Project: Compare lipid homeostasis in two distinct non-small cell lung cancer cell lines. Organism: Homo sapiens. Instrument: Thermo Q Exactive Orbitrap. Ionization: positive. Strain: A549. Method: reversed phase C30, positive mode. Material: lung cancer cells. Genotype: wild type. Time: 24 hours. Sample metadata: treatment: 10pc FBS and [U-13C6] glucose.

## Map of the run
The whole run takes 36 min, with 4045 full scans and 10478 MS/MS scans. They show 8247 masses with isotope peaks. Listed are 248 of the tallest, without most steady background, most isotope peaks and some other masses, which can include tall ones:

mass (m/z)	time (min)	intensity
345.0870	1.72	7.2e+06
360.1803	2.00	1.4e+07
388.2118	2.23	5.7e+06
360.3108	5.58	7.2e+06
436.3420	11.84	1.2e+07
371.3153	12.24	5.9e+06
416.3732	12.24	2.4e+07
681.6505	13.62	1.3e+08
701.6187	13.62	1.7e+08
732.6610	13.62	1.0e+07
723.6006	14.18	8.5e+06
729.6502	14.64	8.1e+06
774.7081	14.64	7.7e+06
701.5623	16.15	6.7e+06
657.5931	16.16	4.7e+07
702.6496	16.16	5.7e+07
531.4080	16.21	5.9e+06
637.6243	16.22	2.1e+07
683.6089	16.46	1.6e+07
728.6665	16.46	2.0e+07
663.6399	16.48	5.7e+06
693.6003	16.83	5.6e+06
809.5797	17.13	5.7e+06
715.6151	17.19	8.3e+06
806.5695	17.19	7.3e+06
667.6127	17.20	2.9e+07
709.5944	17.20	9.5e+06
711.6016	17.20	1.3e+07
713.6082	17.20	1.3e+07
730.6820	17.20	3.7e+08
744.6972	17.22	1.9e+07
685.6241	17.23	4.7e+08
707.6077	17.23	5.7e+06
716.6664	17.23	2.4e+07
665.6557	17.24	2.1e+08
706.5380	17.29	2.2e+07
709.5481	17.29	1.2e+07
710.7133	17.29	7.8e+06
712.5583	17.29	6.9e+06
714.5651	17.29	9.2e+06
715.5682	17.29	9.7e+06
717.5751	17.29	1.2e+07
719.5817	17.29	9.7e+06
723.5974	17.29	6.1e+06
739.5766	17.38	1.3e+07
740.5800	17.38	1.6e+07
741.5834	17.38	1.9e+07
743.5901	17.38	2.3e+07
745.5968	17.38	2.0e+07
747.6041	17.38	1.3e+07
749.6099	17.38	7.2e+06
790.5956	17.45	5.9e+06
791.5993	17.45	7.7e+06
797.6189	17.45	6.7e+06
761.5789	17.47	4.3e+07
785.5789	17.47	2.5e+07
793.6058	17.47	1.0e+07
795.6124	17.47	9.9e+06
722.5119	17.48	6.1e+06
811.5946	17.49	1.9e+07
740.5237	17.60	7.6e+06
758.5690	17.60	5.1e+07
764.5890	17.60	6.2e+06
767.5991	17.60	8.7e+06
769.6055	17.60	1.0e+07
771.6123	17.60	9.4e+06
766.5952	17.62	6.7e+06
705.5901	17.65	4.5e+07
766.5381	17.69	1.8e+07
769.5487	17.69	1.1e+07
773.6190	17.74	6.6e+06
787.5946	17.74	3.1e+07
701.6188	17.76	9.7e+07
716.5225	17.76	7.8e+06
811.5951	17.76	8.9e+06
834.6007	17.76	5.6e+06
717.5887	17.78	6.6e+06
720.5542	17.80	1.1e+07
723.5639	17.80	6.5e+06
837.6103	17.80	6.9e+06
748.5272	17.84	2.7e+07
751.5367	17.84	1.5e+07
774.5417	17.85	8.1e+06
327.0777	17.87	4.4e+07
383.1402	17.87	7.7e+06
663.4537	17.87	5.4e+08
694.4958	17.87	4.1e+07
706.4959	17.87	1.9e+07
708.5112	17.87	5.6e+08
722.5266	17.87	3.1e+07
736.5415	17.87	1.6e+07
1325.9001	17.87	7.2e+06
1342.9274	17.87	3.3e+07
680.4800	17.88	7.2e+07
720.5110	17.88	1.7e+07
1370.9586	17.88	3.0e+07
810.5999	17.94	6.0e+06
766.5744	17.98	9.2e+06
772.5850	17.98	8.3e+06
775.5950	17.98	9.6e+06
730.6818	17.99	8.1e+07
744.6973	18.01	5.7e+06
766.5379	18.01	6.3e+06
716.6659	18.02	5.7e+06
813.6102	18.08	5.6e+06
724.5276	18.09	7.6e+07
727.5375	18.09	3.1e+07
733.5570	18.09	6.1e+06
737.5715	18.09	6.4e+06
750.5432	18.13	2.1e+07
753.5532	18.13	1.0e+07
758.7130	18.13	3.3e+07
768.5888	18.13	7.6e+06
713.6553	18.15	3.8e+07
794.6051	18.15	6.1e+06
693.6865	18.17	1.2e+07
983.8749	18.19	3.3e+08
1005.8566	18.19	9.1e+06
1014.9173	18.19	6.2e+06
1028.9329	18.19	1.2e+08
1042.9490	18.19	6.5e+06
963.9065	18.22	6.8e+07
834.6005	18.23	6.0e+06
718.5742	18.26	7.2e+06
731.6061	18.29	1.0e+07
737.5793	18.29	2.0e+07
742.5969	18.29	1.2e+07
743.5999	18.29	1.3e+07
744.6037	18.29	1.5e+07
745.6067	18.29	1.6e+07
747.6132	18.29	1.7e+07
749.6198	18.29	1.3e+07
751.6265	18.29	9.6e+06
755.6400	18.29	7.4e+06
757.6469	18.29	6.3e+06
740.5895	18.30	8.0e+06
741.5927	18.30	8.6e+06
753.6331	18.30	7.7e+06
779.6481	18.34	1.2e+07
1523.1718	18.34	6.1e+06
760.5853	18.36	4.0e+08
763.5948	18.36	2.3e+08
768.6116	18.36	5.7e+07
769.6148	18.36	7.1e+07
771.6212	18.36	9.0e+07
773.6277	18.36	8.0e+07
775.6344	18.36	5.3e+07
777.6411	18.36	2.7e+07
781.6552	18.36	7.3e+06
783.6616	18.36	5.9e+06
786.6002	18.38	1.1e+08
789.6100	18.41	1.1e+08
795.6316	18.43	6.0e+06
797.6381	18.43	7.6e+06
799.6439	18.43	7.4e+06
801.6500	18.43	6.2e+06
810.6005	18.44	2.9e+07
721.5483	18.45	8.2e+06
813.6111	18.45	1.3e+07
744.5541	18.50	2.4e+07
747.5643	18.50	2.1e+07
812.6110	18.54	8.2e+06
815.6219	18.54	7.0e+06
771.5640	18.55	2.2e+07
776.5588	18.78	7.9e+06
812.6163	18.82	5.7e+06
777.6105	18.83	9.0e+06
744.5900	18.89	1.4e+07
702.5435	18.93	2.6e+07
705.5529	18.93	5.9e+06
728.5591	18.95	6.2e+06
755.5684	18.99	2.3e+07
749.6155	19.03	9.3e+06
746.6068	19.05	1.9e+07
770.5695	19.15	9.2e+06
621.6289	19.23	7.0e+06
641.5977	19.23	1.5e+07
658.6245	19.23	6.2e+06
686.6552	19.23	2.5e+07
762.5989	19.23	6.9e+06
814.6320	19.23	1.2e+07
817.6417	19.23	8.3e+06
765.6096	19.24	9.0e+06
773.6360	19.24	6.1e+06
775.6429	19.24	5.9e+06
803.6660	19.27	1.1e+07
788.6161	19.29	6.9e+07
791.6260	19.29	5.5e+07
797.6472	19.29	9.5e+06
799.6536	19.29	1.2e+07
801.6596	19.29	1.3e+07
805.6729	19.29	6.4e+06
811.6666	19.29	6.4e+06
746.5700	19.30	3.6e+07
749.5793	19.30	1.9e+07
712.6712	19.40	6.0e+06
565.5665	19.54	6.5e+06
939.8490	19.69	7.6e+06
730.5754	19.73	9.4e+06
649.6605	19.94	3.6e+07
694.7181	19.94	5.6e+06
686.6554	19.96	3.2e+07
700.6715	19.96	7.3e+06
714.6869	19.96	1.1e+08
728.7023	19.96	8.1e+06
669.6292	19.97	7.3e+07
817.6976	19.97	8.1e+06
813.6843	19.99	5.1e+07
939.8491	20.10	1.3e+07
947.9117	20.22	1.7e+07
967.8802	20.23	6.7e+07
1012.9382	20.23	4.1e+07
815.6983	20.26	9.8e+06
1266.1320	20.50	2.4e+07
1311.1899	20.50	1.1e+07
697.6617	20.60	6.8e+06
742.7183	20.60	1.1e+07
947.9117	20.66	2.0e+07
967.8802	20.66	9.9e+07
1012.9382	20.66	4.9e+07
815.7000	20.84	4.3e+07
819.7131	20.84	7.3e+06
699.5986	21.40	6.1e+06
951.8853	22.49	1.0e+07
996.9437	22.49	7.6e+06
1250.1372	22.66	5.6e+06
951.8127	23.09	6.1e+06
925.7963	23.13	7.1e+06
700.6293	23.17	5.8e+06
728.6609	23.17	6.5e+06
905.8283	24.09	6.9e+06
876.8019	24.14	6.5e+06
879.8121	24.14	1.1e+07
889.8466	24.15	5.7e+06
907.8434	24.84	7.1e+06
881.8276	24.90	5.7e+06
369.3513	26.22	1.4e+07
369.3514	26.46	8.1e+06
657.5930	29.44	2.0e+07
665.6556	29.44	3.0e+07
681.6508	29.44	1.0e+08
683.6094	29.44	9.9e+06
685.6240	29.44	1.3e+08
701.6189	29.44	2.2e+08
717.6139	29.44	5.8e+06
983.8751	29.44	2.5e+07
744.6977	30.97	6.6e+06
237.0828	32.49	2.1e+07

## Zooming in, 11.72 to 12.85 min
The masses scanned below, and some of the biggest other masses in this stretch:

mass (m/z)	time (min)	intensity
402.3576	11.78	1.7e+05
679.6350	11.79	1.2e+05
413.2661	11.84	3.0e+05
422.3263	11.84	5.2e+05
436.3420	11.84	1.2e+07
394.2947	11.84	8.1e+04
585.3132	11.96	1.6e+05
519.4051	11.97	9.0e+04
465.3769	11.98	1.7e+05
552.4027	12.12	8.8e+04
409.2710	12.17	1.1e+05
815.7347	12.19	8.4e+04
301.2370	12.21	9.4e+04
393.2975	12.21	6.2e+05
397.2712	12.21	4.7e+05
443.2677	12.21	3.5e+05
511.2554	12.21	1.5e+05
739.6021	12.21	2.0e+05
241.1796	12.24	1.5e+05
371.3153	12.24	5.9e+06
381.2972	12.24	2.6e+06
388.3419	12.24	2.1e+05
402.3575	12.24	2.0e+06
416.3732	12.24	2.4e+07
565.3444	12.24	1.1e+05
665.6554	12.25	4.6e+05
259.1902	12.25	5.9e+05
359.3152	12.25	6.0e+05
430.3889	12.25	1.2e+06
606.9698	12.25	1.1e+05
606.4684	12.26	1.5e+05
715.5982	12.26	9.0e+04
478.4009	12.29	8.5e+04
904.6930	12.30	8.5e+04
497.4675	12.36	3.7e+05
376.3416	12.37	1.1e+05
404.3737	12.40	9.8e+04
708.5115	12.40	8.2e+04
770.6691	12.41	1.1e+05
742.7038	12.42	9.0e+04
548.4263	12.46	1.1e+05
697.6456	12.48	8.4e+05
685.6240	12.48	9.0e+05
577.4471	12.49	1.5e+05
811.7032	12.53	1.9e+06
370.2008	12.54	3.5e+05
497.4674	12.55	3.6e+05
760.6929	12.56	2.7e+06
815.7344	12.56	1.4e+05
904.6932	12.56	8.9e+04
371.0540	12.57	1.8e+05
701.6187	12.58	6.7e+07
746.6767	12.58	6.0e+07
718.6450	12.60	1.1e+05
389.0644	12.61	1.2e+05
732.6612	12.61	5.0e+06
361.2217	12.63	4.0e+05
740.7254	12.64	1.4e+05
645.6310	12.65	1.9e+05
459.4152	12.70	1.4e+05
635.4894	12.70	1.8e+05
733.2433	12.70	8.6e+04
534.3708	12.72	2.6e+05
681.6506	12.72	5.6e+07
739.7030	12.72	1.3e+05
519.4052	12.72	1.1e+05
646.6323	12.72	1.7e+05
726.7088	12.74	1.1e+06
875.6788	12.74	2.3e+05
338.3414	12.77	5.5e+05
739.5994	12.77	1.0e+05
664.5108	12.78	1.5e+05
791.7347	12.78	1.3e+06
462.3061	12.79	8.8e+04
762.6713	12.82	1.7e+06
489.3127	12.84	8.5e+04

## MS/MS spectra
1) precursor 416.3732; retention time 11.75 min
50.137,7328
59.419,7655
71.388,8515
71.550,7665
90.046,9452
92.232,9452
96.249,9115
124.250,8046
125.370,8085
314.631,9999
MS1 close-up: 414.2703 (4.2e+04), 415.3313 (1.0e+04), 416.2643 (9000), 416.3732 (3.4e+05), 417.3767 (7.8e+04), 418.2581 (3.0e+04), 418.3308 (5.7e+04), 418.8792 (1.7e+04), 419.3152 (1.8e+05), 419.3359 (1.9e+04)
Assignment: Ion formula probably C24H50NO4+. A better scan would help confirm this. Some main peaks are unassigned, so the spectrum may be mixed.

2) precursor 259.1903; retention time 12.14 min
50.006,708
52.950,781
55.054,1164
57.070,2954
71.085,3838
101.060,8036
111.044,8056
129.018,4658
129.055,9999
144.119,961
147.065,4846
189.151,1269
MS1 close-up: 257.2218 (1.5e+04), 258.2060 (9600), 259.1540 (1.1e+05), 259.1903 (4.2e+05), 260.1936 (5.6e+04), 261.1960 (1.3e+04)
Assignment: Likely Mono(2-ethylhexyl) adipate, CCCCC(CC)COC(=O)CCCCC(=O)O or a close isomer (C14H26O4, [M+H]+). (p = 0.81). Class: Fatty Acyls.
Annotated peaks: 55.054 = C4H7+; 57.070 = C4H9+; 71.085 = C5H11+; 101.060 = C5H9O2+; 111.044 = C6H7O2+; 129.055 = C6H9O3+; 147.065 = C6H11O4+
Possible structures for C14H26O4 [M+H]+ (probability): Mono(2-ethylhexyl) adipate, CCCCC(CC)COC(=O)CCCCC(=O)O: 0.40; Diisobutyl adipate, CC(C)COC(=O)CCCCC(=O)OCC(C)C: 0.04; something else: 0.56

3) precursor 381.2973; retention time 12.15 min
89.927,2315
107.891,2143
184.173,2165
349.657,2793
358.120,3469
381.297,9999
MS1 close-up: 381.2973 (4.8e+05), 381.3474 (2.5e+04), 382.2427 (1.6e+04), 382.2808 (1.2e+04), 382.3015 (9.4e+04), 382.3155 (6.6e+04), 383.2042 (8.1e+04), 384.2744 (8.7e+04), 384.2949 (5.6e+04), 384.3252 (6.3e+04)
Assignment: Ion formula C21H42NaO4+; adduct and structure open. This ion alone may not settle the call. Some main peaks are unassigned, so the spectrum may be mixed.

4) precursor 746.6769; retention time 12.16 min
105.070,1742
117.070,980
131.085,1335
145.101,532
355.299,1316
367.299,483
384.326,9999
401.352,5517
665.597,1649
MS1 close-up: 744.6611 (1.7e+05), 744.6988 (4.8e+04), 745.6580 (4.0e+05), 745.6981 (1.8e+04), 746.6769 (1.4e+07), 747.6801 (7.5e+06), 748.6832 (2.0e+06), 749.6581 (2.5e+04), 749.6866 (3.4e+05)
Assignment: Low-mass fragments fit 145.101 C11H13+, 131.085 C10H11+, 117.070 C9H9+, 105.070 C8H9+. Formula candidates: C46H88N3O4+ 0.27. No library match.

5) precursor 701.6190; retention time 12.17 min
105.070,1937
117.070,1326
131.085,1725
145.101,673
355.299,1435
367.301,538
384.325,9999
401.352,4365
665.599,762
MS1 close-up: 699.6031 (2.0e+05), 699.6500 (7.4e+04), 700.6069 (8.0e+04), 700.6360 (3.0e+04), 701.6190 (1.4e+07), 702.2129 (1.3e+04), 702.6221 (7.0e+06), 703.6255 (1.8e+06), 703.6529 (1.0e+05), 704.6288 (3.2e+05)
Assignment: Tentatively CCCCCCC(O)CCCCCCCCCCC(=O)NCc1cccc(CNC(=O)CCCCCCCCCCC(O)CCCCCC)c1 or a related isomer (C44H80N2O4, [M+H]+). (p = 0.54). Class: Fatty Acyls.
Annotated peaks: 105.070 = C8H9+; 117.070 = C9H9+; 131.085 = C10H11+; 145.101 = C11H13+; 355.299 = C25H39O+; 384.325 = C26H42NO+; 401.352 = C26H45N2O+; 665.599 = C44H77N2O2+ (loss of 2 H2O)

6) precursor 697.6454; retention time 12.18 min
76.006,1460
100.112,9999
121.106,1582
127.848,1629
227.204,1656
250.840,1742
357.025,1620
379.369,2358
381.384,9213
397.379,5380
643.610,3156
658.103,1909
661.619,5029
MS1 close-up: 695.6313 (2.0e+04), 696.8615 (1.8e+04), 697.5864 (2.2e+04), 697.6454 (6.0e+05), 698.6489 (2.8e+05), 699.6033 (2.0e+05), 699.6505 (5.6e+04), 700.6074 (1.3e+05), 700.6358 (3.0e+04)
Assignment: C42H85N2O5+; most likely C42H84N2O5 as [M+H]+. No structure assigned. (p = 0.78). Class: Fatty Acyls.
Annotated peaks: 76.006 = C4N2+•; 100.112 = C6H14N+; 379.369 = C24H47N2O+; 381.384 = C24H49N2O+; 397.379 = C24H49N2O2+
Possible structures for C42H84N2O5 [M+H]+ (probability): CCCCCCC(O)CCCCCCCCCCC(=O)NCCCCCCNC(=O)CCCCCCCCCCC(O)CCCCCCO (in silico): 0.16; something else: 0.84

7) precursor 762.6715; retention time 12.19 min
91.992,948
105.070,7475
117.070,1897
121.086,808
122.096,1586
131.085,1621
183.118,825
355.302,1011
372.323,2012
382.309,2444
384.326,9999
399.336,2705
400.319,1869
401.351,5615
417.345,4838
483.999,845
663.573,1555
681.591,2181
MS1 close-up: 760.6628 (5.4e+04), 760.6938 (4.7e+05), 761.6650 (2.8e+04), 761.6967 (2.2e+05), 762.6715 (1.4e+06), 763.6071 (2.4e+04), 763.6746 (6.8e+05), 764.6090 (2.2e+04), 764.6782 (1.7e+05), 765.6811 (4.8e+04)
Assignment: Low-mass fragments fit 131.085 C10H11+, 122.096 C8H12N+, 121.086 C5H13O3+, 117.070 C9H9+, 105.070 C8H9+. No formula scored well. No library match.

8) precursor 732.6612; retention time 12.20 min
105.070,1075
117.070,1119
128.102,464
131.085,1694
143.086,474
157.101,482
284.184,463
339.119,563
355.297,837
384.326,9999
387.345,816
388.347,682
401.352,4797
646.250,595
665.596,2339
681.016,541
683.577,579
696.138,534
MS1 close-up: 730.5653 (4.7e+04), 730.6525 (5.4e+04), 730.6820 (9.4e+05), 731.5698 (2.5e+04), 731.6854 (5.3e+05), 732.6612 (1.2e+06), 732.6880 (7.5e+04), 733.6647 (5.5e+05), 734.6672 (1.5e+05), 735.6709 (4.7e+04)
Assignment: Low-mass fragments fit 131.085 C10H11+, 117.070 C9H9+, 105.070 C8H9+. Formula candidates: C43H91NO5P+ 0.29. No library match.

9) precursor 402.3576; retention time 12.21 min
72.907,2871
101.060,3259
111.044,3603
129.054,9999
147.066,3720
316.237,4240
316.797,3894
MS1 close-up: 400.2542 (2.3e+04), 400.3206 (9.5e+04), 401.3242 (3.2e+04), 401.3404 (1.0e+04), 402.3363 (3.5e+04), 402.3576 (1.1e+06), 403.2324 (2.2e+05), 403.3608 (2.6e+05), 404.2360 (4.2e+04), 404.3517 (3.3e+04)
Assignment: C23H48NO4+; most likely C23H44O4 as [M+NH4]+. No structure assigned. A better scan would help confirm this. (p = 0.72).
Annotated peaks: 101.060 = C5H9O2+; 111.044 = C6H7O2+; 129.054 = C6H9O3+; 147.066 = C6H11O4+
Possible structures for C23H44O4 [M+NH4]+ (probability): 6-O-dodecyl 1-O-pentyl hexanedioate, CCCCCCCCCCCCOC(=O)CCCCC(=O)OCCCCC: 0.07; 6-heptadecoxy-6-oxohexanoic acid, CCCCCCCCCCCCCCCCCOC(=O)CCCCC(=O)O: 0.03; something else: 0.90

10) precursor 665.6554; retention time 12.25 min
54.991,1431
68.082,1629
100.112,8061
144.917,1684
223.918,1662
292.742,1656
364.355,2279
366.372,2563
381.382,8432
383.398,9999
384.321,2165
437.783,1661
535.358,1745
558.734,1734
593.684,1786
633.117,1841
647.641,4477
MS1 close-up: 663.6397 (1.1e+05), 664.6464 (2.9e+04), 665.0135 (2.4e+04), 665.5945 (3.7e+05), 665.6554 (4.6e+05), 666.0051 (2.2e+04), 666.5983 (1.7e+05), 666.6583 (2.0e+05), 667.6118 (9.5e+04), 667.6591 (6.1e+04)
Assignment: Ion formula probably C42H85N2O3+. This spectrum alone may not be enough to confirm it. (p = 0.67).
Annotated peaks: 100.112 = C6H14N+; 364.355 = C24H46NO+; 366.372 = C24H48NO+; 381.382 = C24H49N2O+; 383.398 = C24H51N2O+
Possible structures for C42H84N2O3 [M+H]+ (probability): CCCCCCCCCCCCCCCCCC(=O)NCCCCCCNC(=O)CCCCCCCCCCC(O)CCCCCC (in silico): 0.10; something else: 0.90

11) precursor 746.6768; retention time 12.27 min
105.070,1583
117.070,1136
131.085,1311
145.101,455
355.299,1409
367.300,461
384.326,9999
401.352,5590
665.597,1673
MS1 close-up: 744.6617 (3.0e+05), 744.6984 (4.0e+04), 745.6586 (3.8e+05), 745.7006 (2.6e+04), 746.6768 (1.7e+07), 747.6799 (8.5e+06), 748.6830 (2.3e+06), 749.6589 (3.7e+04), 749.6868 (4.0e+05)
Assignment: Low-mass fragments fit 131.085 C10H11+, 117.070 C9H9+, 105.070 C8H9+. Formula candidates: C46H88N3O4+ 0.27. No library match.

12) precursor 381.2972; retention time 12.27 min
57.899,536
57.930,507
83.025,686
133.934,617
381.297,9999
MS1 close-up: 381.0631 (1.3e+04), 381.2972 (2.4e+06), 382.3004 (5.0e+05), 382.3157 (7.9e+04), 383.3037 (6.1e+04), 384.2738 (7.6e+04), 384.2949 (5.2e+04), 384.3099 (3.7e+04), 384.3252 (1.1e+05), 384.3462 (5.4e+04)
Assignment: Ion formula C21H42NaO4+; adduct and structure open. This ion alone may not settle the call.

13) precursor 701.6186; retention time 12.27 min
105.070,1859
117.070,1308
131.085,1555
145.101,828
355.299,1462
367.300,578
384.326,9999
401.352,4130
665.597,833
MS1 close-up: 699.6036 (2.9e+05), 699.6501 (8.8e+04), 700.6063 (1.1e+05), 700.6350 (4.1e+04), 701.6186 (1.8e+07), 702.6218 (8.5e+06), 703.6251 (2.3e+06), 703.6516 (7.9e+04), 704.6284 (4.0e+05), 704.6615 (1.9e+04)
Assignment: Tentatively CCCCCCC(O)CCCCCCCCCCC(=O)NCc1cccc(CNC(=O)CCCCCCCCCCC(O)CCCCCC)c1 or a related isomer (C44H80N2O4, [M+H]+). (p = 0.54). Class: Fatty Acyls.
Annotated peaks: 105.070 = C8H9+; 117.070 = C9H9+; 131.085 = C10H11+; 145.101 = C11H13+; 355.299 = C25H39O+; 367.300 = C26H39O+; 384.326 = C26H42NO+; 401.352 = C26H45N2O+; 665.597 = C44H77N2O2+ (loss of 2 H2O)

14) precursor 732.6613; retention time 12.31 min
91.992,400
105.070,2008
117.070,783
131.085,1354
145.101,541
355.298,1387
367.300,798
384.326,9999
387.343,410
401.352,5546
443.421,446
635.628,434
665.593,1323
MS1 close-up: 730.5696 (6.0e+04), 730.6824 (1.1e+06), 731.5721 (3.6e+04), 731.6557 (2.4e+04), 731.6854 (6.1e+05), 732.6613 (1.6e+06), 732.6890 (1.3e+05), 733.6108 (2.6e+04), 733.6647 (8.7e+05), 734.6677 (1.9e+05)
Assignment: Low-mass fragments fit 145.101 C11H13+, 131.085 C10H11+, 117.070 C9H9+, 105.070 C8H9+. No formula scored well. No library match.

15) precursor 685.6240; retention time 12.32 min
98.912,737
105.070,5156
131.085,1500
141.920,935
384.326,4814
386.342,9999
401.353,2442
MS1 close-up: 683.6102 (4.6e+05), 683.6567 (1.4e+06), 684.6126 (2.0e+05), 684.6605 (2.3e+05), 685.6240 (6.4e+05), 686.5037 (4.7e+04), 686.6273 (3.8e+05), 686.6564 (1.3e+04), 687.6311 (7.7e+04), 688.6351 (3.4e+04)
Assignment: C44H81N2O3+; most likely C44H80N2O3 as [M+H]+. No structure assigned. (p = 0.81). Class: Fatty Acyls.
Annotated peaks: 105.070 = C8H9+; 131.085 = C10H11+; 384.326 = C26H42NO+; 386.342 = C26H44NO+; 401.353 = C26H45N2O+

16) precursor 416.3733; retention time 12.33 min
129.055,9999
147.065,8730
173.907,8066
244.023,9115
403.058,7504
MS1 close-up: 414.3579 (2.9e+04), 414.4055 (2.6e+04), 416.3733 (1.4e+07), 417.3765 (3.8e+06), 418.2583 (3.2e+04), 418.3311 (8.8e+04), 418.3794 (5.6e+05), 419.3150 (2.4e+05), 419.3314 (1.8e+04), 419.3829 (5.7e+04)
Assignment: Ion formula probably C24H50NO4+. Some main peaks are unassigned, so the spectrum may be mixed.

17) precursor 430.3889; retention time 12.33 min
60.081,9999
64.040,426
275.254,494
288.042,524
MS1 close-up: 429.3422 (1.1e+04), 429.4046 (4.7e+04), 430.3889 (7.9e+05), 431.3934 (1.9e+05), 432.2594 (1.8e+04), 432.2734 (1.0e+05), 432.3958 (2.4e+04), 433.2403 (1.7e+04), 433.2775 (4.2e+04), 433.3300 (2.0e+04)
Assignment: Ion formula probably C25H52NO4+. (p = 0.88).
Annotated peaks: 60.081 = C3H10N+; 64.040 = CH6NO2+

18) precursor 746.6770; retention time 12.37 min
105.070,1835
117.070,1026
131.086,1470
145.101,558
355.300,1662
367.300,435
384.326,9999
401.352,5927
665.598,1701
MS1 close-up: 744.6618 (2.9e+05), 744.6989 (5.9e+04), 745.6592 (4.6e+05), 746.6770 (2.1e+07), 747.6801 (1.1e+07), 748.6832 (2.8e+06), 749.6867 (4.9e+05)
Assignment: Low-mass fragments fit 145.101 C11H13+, 131.086 C10H11+, 117.070 C9H9+, 105.070 C8H9+. Formula candidates: C46H88N3O4+ 0.27. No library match.

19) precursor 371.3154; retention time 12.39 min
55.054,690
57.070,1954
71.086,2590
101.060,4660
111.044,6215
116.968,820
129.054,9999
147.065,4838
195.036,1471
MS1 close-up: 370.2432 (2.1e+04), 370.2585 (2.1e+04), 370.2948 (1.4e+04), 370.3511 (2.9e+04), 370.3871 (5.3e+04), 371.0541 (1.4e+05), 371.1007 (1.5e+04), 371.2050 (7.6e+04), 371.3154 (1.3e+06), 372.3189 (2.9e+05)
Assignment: C22H42O4, seen as [M+H]+. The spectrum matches Di(2-ethylhexyl) adipate, C(CCC(=O)OCC(CC)CCCC)CC(=O)OCC(CC)CCCC (MSI level 2).
Annotated peaks: 55.054 = C4H7+; 57.070 = C4H9+; 71.086 = C5H11+; 101.060 = C5H9O2+; 111.044 = C6H7O2+; 129.054 = C6H9O3+; 147.065 = C6H11O4+

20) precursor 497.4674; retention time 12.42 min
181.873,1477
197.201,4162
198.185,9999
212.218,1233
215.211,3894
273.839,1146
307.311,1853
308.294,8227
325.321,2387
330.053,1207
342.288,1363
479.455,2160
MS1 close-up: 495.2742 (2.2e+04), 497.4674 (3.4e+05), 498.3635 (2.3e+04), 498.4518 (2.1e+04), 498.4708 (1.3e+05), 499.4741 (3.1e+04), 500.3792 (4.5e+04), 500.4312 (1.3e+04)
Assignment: C30H61N2O3+; most likely C30H60N2O3 as [M+H]+. No structure assigned. (p = 0.97). Class: Fatty Acyls.
Annotated peaks: 197.201 = C12H25N2+; 198.185 = C12H24NO+; 215.211 = C12H27N2O+; 307.311 = C20H39N2+; 308.294 = C20H38NO+; 325.321 = C20H41N2O+; 479.455 = C30H59N2O2+ (loss of H2O)
Possible structures for C30H60N2O3 [M+H]+ (probability): N-[2-(decanoylamino)ethyl]-12-hydroxyoctadecanamide, CCCCCCCCCC(=O)NCCNC(=O)CCCCCCCCCCC(O)CCCCCC: 0.48; something else: 0.52

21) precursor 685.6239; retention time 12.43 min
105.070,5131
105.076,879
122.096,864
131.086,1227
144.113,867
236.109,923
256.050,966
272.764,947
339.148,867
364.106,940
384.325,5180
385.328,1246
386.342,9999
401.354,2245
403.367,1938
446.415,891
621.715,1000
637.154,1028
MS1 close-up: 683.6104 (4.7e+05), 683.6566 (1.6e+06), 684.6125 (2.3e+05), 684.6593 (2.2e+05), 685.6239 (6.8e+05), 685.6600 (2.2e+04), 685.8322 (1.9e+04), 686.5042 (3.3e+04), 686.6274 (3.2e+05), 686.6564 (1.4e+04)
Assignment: C44H81N2O3+; most likely C44H80N2O3 as [M+H]+. No structure assigned. (p = 0.78). Class: Fatty Acyls.
Annotated peaks: 105.070 = C8H9+; 122.096 = C8H12N+; 131.086 = C10H11+; 384.325 = C26H42NO+; 386.342 = C26H44NO+; 401.354 = C26H45N2O+; 403.367 = C26H47N2O+

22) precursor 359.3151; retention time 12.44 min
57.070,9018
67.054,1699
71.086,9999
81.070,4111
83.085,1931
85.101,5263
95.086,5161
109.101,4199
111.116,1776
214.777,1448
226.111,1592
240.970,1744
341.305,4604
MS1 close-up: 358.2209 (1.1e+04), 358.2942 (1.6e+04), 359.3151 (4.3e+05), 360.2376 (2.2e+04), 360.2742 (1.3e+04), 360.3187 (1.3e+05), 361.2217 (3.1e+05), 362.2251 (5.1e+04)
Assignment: This mass peaks at the same time as that of scan 3, and the two masses fit one molecule, C21H42O4, as [M+Na]+ there and [M+H]+ here. Level 3: C21H42O4 | [M+H]+ | MG 18:0 or isomer. Branching and the place of the chain on the backbone are not determined. (monoacylglycerol).
Annotated peaks: 57.070 = C4H9+; 67.054 = C5H7+; 71.086 = C5H11+; 81.070 = C6H9+; 83.085 = C6H11+; 85.101 = C6H13+; 95.086 = C7H11+; 109.101 = C8H13+; 111.116 = C8H15+; 341.305 = C21H41O3+ (loss of H2O)

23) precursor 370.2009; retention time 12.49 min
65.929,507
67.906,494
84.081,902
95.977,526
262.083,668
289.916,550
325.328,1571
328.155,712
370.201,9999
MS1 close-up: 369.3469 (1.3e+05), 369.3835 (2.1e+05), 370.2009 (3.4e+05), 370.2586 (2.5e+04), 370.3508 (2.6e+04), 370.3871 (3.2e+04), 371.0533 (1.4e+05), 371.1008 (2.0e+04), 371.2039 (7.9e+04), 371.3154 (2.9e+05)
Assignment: Ion formula probably C22H28NO4+. This spectrum alone may not be enough to confirm it.

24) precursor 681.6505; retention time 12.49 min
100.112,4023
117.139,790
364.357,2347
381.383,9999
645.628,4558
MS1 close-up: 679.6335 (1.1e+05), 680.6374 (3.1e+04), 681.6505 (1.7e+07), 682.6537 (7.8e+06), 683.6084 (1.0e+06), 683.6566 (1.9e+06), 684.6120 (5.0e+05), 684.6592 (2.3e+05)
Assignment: Ion formula C42H85N2O4+; adduct and structure open. (p = 1.00). Class: Fatty Acyls.
Annotated peaks: 100.112 = C6H14N+; 117.139 = C6H17N2+; 364.357 = C24H46NO+; 381.383 = C24H49N2O+; 645.628 = C42H81N2O2+ (loss of 2 H2O)

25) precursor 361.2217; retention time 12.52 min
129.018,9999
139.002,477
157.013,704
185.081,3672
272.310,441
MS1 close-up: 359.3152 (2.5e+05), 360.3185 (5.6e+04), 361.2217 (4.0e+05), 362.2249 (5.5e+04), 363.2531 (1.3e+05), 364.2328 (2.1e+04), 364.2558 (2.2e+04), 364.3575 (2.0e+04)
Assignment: Tributyl citrate, CCCCOC(=O)CC(O)(CC(=O)OCCCC)C(=O)OCCCC or a close isomer (C18H32O7, [M+H]+). (p = 0.91). Class: Carboxylic acids and derivatives.
Annotated peaks: 129.018 = C5H5O4+; 157.013 = C6H5O5+; 185.081 = C9H13O4+
Possible structures for C18H32O7 [M+H]+ (probability): Tributyl citrate, CCCCOC(=O)CC(O)(CC(=O)OCCCC)C(=O)OCCCC: 0.41; tris(2-methylpropyl) 2-hydroxypropane-1,2,3-tricarboxylate, CC(C)COC(=O)CC(O)(CC(=O)OCC(C)C)C(=O)OCC(C)C: 0.05; something else: 0.54

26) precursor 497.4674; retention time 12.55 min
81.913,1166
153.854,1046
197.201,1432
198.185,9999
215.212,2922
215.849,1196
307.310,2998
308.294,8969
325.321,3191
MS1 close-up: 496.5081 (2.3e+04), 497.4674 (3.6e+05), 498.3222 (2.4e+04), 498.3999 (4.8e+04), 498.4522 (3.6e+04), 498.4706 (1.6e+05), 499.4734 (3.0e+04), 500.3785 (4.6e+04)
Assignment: C30H61N2O3+; most likely C30H60N2O3 as [M+H]+. No structure assigned. (p = 0.97).
Annotated peaks: 197.201 = C12H25N2+; 198.185 = C12H24NO+; 215.212 = C12H27N2O+; 307.310 = C20H39N2+; 308.294 = C20H38NO+; 325.321 = C20H41N2O+
Possible structures for C30H60N2O3 [M+H]+ (probability): N-[2-(decanoylamino)ethyl]-12-hydroxyoctadecanamide, CCCCCCCCCC(=O)NCCNC(=O)CCCCCCCCCCC(O)CCCCCC: 0.48; something else: 0.52

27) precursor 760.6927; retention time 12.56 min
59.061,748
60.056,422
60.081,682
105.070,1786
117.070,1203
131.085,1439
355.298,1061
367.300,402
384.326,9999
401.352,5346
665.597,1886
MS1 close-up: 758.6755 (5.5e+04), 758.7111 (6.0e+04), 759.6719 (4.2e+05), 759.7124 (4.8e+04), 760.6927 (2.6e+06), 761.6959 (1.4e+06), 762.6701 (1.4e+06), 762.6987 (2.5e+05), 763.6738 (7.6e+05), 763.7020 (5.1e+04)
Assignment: Low-mass fragments fit 131.085 C10H11+, 117.070 C9H9+, 105.070 C8H9+, 60.081 C3H10N+, 59.061 C2H7N2+. No formula scored well. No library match.

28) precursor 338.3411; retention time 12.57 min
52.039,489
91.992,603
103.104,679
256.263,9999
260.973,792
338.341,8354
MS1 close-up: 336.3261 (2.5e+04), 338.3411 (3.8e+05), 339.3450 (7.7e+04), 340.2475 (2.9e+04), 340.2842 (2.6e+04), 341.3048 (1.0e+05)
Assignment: Ion formula C22H44NO+; adduct and structure open. (p = 0.96).
Annotated peaks: 256.263 = C16H34NO+ (loss of C6H10); 338.341 = C22H44NO+ (precursor)
Possible structures for C22H43NO [M+H]+ (probability): N-cyclohexylhexadecanamide, CCCCCCCCCCCCCCCC(=O)NC1CCCCC1: 0.24; something else: 0.76

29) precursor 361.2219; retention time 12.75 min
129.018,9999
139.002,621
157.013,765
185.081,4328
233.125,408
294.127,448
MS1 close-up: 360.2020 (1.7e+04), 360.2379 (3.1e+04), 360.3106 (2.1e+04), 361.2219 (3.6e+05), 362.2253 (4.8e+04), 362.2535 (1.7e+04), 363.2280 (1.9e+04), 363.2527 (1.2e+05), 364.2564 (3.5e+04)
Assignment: Tributyl citrate, CCCCOC(=O)CC(O)(CC(=O)OCCCC)C(=O)OCCCC or a close isomer (C18H32O7, [M+H]+). (p = 0.91). Class: Carboxylic acids and derivatives.
Annotated peaks: 129.018 = C5H5O4+; 157.013 = C6H5O5+; 185.081 = C9H13O4+
Possible structures for C18H32O7 [M+H]+ (probability): Tributyl citrate, CCCCOC(=O)CC(O)(CC(=O)OCCCC)C(=O)OCCCC: 0.41; tris(2-methylpropyl) 2-hydroxypropane-1,2,3-tricarboxylate, CC(C)COC(=O)CC(O)(CC(=O)OCC(C)C)C(=O)OCC(C)C: 0.05; something else: 0.54

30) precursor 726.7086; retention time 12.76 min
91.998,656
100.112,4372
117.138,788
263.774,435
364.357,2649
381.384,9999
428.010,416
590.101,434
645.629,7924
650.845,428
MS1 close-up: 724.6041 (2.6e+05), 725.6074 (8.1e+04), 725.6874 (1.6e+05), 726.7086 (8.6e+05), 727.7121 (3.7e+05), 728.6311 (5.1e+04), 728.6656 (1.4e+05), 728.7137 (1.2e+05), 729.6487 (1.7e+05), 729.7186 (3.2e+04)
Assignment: Low-mass fragments fit 117.138 C6H17N2+, 100.112 C6H14N+. Formula candidates: C44H92N3O4+ 0.21. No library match.

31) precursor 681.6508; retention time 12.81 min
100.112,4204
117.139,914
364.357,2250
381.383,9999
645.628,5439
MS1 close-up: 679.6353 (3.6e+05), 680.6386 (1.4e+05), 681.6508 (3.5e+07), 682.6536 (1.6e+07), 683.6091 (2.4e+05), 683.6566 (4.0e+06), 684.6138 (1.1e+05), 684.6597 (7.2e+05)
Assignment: Ion formula C42H85N2O4+; adduct and structure open. (p = 1.00). Class: Fatty Acyls.
Annotated peaks: 100.112 = C6H14N+; 117.139 = C6H17N2+; 364.357 = C24H46NO+; 381.383 = C24H49N2O+; 645.628 = C42H81N2O2+ (loss of 2 H2O)

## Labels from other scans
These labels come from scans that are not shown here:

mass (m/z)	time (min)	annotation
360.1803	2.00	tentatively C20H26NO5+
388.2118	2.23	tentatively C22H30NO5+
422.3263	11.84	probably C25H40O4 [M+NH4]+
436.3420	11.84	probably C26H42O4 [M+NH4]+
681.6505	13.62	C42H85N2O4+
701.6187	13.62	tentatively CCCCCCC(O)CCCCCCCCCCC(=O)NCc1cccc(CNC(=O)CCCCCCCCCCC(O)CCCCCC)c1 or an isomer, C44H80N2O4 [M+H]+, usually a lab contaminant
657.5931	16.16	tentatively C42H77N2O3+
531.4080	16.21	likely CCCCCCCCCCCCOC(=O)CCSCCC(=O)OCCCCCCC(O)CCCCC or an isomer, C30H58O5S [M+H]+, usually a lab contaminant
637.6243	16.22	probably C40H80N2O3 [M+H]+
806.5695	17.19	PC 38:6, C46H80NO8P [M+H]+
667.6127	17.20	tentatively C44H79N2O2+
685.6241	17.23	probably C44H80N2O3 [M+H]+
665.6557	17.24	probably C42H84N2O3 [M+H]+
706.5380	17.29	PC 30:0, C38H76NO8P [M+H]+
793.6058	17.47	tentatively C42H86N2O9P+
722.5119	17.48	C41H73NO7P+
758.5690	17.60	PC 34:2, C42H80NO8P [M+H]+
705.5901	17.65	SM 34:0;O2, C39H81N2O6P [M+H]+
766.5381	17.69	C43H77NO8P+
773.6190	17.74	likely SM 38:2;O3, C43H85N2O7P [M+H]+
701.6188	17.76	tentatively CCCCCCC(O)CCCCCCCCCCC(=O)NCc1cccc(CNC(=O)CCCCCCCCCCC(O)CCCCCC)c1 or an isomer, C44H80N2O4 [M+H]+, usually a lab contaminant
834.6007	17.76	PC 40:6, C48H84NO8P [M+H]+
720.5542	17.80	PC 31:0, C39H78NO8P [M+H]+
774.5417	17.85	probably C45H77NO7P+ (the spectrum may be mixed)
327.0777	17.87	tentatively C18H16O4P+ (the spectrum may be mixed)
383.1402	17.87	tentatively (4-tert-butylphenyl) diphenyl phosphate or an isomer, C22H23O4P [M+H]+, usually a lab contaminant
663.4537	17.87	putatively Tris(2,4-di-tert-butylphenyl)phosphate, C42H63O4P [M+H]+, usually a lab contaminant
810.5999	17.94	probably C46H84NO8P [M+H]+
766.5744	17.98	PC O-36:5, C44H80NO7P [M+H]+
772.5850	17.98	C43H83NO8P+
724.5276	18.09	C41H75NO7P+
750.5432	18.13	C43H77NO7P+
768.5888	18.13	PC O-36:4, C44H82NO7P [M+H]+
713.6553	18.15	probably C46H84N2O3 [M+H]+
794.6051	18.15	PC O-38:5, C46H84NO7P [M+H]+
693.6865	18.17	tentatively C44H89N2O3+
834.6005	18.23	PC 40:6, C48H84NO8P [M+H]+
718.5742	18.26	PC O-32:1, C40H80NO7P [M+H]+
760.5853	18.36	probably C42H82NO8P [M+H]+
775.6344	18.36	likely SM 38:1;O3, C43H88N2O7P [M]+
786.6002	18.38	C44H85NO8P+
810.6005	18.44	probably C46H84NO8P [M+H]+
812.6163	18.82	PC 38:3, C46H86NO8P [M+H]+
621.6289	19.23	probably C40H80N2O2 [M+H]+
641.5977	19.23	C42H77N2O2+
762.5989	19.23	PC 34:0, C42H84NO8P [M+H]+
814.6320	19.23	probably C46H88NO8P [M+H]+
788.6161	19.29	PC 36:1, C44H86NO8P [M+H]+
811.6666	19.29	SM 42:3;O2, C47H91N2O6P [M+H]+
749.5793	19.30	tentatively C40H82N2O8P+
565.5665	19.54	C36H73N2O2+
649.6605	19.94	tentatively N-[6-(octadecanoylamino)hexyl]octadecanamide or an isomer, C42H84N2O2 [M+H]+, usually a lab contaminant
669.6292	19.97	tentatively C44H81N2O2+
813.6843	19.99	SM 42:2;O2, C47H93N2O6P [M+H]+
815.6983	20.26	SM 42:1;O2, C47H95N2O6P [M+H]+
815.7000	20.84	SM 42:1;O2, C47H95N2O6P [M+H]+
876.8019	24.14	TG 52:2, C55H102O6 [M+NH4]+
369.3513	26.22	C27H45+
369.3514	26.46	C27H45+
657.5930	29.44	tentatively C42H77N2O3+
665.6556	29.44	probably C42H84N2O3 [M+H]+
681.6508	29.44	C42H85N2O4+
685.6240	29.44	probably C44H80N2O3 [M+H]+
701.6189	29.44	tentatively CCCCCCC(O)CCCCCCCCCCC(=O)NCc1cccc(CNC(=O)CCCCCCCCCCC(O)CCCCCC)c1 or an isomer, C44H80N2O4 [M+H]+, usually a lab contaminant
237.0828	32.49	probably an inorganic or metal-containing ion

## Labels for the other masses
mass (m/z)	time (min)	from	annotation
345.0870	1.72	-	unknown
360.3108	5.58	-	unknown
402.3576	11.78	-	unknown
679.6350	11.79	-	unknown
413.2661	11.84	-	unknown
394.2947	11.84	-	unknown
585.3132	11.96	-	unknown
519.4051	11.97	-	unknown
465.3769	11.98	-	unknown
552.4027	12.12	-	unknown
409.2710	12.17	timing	probably [M+K]+ of the molecule that gives 371.3153 (putatively Di(2-ethylhexyl) adipate), usually a lab contaminant
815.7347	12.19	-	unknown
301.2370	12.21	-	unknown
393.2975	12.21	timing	probably [M+Na]+ of the molecule that gives 371.3153 (putatively Di(2-ethylhexyl) adipate), usually a lab contaminant
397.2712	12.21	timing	probably [M+K]+ of the molecule that gives 359.3152 (tentatively MG 18:0 or an isomer)
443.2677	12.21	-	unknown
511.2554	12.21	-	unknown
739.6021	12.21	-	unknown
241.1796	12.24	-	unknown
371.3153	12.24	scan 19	putatively Di(2-ethylhexyl) adipate, C22H42O4 [M+H]+, usually a lab contaminant
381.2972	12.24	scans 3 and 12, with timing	probably [M+Na]+ of the molecule that gives 359.3152 (tentatively MG 18:0 or an isomer)
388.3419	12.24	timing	probably [M+NH4]+ of the molecule that gives 371.3153 (putatively Di(2-ethylhexyl) adipate), usually a lab contaminant
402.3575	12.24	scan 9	probably C23H44O4 [M+NH4]+
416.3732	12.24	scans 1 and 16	tentatively C24H50NO4+ (the spectrum may be mixed)
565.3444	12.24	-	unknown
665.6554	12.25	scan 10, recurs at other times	tentatively C42H85N2O3+ (perhaps background, or a peak's tail)
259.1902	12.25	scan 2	likely Mono(2-ethylhexyl) adipate or an isomer, C14H26O4 [M+H]+, usually a lab contaminant
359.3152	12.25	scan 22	tentatively MG 18:0 or an isomer, C21H42O4 [M+H]+
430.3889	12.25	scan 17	tentatively C25H52NO4+
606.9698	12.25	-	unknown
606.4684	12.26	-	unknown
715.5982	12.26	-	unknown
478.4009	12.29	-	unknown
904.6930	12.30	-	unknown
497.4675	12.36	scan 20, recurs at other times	probably C30H60N2O3 [M+H]+ (perhaps background, or a peak's tail)
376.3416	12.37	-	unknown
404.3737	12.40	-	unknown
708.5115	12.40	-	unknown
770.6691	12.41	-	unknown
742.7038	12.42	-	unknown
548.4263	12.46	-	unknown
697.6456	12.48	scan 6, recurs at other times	probably C42H84N2O5 [M+H]+ (perhaps background, or a peak's tail)
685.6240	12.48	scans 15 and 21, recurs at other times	probably C44H80N2O3 [M+H]+ (perhaps background, or a peak's tail)
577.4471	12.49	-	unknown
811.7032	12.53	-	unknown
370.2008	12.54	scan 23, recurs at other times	tentatively C22H28NO4+ (perhaps background, or a peak's tail)
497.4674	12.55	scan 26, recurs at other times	probably C30H60N2O3 [M+H]+ (perhaps background, or a peak's tail)
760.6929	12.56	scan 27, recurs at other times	unknown (perhaps background, or a peak's tail)
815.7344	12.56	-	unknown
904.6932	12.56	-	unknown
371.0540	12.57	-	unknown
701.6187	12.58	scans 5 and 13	tentatively CCCCCCC(O)CCCCCCCCCCC(=O)NCc1cccc(CNC(=O)CCCCCCCCCCC(O)CCCCCC)c1 or an isomer, C44H80N2O4 [M+H]+, usually a lab contaminant
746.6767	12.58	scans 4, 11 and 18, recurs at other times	unknown (perhaps background, or a peak's tail)
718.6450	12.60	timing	probably [M+NH4]+ of the molecule that gives 701.6187 (C44H80N2O4), usually a lab contaminant
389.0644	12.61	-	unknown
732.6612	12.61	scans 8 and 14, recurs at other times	unknown (perhaps background, or a peak's tail)
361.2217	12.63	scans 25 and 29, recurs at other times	Tributyl citrate or an isomer, C18H32O7 [M+H]+, usually a lab contaminant (perhaps background, or a peak's tail)
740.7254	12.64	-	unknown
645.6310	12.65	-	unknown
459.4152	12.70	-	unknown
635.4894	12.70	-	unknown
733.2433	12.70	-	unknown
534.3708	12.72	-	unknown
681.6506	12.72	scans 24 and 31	C42H85N2O4+
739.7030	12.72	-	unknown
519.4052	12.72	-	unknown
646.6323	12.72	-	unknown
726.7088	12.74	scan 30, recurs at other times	unknown (perhaps background, or a peak's tail)
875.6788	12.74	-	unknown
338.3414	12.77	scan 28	C22H44NO+
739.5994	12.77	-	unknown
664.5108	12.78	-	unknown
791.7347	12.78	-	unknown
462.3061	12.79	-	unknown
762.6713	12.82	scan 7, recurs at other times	unknown (perhaps background, or a peak's tail)
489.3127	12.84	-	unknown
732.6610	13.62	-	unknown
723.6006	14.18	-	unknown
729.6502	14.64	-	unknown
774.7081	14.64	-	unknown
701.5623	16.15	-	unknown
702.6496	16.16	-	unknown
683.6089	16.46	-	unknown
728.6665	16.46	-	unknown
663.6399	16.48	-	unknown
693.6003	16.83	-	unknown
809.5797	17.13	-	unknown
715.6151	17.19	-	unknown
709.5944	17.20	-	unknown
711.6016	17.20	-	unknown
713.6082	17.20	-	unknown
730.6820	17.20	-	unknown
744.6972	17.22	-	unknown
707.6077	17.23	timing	probably [M+Na]+ of the molecule that gives 685.6241 (C44H80N2O3)
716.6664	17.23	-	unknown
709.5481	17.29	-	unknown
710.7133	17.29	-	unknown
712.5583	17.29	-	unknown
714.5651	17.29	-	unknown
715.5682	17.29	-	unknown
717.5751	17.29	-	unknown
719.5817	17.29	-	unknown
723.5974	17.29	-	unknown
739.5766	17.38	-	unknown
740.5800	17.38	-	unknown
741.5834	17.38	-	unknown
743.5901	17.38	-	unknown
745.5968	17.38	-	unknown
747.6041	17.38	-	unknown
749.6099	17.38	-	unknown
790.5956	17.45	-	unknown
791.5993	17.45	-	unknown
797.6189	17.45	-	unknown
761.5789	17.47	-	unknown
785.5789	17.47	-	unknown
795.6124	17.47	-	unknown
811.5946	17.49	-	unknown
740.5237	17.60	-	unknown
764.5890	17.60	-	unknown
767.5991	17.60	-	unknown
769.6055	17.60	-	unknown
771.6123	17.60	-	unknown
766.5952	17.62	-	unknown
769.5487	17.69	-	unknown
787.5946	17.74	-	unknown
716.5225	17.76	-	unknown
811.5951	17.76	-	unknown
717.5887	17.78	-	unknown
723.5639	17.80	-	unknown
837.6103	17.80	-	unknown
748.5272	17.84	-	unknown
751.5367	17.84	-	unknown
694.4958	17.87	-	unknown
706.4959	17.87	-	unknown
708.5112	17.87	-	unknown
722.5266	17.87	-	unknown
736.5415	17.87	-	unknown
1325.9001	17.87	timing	probably [2M+H]+ of the molecule that gives 663.4537 (putatively Tris(2,4-di-tert-butylphenyl)phosphate), usually a lab contaminant
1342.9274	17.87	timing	probably [2M+NH4]+ of the molecule that gives 663.4537 (putatively Tris(2,4-di-tert-butylphenyl)phosphate), usually a lab contaminant
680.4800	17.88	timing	probably [M+NH4]+ of the molecule that gives 663.4537 (putatively Tris(2,4-di-tert-butylphenyl)phosphate), usually a lab contaminant
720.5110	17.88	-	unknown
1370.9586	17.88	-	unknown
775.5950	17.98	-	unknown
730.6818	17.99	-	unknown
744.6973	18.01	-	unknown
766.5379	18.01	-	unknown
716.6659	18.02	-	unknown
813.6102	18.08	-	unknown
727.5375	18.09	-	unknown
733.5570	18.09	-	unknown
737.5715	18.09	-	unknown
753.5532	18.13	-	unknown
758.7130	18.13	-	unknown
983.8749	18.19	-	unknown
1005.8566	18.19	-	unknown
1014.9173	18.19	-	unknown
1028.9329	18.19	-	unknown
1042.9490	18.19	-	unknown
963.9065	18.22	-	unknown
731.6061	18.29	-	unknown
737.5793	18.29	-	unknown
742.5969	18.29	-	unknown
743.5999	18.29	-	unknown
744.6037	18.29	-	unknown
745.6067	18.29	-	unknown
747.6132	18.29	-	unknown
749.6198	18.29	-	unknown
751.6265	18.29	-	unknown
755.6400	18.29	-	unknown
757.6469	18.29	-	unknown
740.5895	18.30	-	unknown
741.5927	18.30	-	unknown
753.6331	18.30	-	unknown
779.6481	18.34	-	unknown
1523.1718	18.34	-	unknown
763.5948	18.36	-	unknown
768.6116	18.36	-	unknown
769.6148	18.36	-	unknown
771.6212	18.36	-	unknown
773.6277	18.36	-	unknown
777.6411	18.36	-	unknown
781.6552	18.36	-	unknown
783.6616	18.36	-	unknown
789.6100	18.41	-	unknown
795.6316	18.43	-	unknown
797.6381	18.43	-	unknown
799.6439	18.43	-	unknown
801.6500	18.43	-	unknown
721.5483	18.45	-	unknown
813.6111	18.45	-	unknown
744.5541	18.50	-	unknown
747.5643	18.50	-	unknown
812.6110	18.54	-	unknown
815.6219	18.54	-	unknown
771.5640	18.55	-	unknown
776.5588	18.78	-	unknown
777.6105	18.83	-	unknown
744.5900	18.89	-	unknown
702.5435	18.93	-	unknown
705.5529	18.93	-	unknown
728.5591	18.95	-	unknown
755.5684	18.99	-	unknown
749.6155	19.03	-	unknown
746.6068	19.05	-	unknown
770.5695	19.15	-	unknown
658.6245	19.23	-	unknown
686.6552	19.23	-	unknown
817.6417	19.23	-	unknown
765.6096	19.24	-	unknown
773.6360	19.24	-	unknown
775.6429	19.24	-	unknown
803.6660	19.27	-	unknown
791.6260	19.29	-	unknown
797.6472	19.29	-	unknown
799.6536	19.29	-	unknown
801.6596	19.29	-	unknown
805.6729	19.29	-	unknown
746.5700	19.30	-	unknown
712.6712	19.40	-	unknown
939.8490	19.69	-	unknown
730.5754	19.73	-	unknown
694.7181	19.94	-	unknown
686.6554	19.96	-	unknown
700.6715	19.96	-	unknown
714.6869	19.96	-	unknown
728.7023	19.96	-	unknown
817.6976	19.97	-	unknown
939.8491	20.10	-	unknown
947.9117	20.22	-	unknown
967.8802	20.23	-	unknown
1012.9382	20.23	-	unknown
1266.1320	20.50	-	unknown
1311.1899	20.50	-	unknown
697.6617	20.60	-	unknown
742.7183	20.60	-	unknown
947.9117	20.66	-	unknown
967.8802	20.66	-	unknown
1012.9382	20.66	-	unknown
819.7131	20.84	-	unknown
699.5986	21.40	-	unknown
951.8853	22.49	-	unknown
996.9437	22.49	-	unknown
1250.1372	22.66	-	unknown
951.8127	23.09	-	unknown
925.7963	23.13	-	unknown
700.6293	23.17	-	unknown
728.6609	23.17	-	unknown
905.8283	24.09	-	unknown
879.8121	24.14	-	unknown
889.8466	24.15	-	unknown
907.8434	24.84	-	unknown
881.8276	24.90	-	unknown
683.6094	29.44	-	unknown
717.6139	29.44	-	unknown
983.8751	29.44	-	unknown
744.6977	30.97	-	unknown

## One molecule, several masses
- At 12.24 min, 4 masses probably come from one molecule, putatively Di(2-ethylhexyl) adipate (C22H42O4), usually a lab contaminant: 371.3153 [M+H]+, 393.2975 [M+Na]+, 388.3419 [M+NH4]+ and 409.2710 [M+K]+.
- At 12.25 min, 3 masses probably come from one molecule, tentatively MG 18:0 or an isomer (C21H42O4): 359.3152 [M+H]+, 381.2972 [M+Na]+ and 397.2712 [M+K]+.
- At 12.58 min, 2 masses probably come from one molecule, tentatively CCCCCCC(O)CCCCCCCCCCC(=O)NCc1cccc(CNC(=O)CCCCCCCCCCC(O)CCCCCC)c1 or an isomer (C44H80N2O4), usually a lab contaminant: 701.6187 [M+H]+ and 718.6450 [M+NH4]+.
- At 17.23 min, 2 masses probably come from one molecule, C44H80N2O3: 685.6241 [M+H]+ and 707.6077 [M+Na]+.
- At 17.87 min, 4 masses probably come from one molecule, putatively Tris(2,4-di-tert-butylphenyl)phosphate (C42H63O4P), usually a lab contaminant: 663.4537 [M+H]+, 680.4800 [M+NH4]+, 1325.9001 [2M+H]+ and 1342.9274 [2M+NH4]+.